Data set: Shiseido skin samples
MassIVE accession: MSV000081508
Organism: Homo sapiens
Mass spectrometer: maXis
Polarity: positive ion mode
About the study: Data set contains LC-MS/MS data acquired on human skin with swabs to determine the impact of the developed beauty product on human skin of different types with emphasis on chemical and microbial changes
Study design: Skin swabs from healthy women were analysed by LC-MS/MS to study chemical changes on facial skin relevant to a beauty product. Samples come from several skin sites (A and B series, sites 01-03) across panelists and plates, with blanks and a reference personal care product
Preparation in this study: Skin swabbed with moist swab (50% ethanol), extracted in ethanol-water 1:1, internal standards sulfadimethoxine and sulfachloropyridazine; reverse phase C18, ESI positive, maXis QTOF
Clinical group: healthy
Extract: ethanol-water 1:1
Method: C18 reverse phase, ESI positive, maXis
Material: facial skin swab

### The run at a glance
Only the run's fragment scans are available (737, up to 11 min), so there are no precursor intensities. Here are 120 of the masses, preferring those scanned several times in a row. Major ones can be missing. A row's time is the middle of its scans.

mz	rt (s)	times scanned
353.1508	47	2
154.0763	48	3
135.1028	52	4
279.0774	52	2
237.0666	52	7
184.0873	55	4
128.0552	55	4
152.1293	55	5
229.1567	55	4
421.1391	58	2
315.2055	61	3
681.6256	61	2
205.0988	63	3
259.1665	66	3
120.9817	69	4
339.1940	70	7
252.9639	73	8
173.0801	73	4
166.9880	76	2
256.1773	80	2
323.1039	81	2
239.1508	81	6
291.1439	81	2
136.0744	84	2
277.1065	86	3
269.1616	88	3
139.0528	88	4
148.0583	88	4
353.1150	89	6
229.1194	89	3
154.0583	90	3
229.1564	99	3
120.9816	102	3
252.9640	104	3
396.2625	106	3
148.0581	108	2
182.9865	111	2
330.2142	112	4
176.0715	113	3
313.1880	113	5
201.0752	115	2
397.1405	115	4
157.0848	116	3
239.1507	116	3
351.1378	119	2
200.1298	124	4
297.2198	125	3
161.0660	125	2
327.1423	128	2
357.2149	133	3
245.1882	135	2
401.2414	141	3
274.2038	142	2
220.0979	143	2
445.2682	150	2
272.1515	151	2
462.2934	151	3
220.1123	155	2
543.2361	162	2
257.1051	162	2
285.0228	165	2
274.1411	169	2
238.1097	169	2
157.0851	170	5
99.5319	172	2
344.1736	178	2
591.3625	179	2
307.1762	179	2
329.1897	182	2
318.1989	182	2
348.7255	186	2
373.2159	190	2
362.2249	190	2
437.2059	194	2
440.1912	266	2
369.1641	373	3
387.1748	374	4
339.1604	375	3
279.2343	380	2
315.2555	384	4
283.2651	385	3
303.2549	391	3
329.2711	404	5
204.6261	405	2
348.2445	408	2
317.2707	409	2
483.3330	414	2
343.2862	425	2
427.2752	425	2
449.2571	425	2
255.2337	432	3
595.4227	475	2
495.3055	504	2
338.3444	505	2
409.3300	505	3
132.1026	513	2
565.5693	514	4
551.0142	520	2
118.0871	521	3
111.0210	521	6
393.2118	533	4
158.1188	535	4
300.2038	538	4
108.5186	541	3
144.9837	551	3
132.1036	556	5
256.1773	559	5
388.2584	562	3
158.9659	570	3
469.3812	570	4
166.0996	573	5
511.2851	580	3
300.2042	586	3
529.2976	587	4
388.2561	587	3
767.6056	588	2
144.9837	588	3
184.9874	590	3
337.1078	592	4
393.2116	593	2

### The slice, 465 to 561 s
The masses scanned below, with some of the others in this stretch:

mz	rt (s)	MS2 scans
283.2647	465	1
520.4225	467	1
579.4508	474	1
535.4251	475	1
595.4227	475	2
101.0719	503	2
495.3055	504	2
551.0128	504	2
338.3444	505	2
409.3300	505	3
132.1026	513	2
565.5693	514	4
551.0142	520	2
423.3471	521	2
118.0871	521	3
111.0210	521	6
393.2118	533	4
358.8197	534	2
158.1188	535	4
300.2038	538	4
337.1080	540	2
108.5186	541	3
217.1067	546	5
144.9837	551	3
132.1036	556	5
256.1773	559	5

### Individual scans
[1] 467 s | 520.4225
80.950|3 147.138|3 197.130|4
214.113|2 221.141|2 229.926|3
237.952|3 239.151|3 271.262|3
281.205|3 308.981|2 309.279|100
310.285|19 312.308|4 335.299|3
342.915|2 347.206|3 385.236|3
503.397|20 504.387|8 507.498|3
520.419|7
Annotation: Best ion formula, uncertain: C28H58NO7+. Another ion of the same compound would help confirm this. Much of the strong signal is not assigned to this ion.

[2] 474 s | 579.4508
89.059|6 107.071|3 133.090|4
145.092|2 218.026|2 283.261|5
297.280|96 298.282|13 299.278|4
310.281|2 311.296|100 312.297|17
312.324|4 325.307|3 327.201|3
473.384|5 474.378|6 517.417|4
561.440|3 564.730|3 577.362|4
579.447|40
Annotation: Tentative formulas, best first: C30H64N2O6P+, score 0.74. Top candidate: [M+H]+ of C30H63N2O6P. Assuming C30H64N2O6P+: assigned product ions: 311.296 C20H39O2+, 297.280 C19H37O2+, 283.261 C18H35O2+. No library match.

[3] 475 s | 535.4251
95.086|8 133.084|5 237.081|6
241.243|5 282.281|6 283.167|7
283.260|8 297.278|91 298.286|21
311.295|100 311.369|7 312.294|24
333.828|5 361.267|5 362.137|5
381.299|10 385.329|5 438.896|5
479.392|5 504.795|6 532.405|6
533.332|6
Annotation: Likely formula C29H58O8 ([M+H]+, ion C29H59O8+). Likely class: Glycerolipids. A better scan would help confirm this.
Peak formulas, by exact mass: 95.086 C7H11+; 297.278 C19H37O2+; 311.295 C20H39O2+; 311.369 C22H47+; 385.329 C23H45O4+; 479.392 C26H55O7+ (loss of C3H4O)

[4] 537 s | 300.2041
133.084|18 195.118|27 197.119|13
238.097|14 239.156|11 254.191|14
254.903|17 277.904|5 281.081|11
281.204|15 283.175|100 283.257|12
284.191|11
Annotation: [M+NH4]+ of C12H26O7; best candidate, uncertain: Hexaethylene glycol, OCCOCCOCCOCCOCCOCCO. A better scan would help confirm this.
Peak formulas, by exact mass: 133.084 C6H13O3+; 197.119 C11H17O3+; 283.175 C12H27O7+ (loss of NH3)
Chance of each structure for C12H26O7 [M+NH4]+: Hexaethylene glycol, OCCOCCOCCOCCOCCOCCO: 56%; something else: 44%

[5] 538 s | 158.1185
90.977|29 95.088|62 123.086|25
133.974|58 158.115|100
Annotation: Best ion formula, uncertain: C8H16NO2+.

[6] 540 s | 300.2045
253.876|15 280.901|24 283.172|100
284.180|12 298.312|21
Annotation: Best ion formula, uncertain: C12H30NO7+. A better scan would help confirm this.
Peak formulas, by exact mass: 283.172 C12H27O7+ (loss of NH3)
Chance of each structure for C12H26O7 [M+NH4]+: Hexaethylene glycol, OCCOCCOCCOCCOCCOCCO: 43%; something else: 57%

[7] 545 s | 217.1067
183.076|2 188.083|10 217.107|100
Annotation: Likely inorganic or metal-containing ion. A better scan would help confirm this.

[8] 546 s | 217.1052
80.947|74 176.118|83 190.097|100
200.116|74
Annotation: Likely inorganic or metal-containing ion. A better scan would help confirm this.

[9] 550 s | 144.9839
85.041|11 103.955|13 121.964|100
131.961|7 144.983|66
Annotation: Best ion formula, uncertain: C5H2N2NaS+. A better scan would help confirm this. Much of the strong signal is not assigned to this ion.

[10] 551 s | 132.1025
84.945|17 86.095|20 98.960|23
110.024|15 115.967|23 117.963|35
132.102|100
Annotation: Best ion formula, uncertain: C6H14NO2+.

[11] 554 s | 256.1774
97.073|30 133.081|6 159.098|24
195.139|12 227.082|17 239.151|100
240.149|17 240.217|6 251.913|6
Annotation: [M+NH4]+ of C10H22O6, probably pentaethylene glycol, OCCOCCOCCOCCOCCO. A better scan would help confirm this.
Peak formulas, by exact mass: 239.151 C10H23O6+ (loss of NH3)
Chance of each structure for C10H22O6 [M+NH4]+: pentaethylene glycol, OCCOCCOCCOCCOCCO: 75%; something else: 25%

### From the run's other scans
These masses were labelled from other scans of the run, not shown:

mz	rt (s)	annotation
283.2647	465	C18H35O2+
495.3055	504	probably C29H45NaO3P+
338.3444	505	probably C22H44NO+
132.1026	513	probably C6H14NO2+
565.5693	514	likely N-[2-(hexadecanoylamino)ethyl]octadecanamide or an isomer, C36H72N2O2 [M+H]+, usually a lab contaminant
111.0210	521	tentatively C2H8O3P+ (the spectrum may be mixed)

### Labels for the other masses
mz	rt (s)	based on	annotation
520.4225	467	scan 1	tentatively C28H58NO7+ (the spectrum may be mixed)
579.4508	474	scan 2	unassigned
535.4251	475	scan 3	probably C29H58O8 [M+H]+
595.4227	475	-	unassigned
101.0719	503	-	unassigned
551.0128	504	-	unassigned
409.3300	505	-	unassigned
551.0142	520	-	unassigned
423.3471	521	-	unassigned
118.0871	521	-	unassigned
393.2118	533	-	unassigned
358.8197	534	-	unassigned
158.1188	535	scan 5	tentatively C8H16NO2+
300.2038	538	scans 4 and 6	tentatively Hexaethylene glycol, C12H26O7 [M+NH4]+, usually a lab contaminant
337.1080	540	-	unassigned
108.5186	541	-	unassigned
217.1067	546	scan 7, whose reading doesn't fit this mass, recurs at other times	unassigned (perhaps background, or a peak's tail)
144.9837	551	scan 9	tentatively C5H2N2NaS+ (the spectrum may be mixed)
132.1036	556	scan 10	tentatively C6H14NO2+
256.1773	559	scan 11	likely pentaethylene glycol, C10H22O6 [M+NH4]+, usually a lab contaminant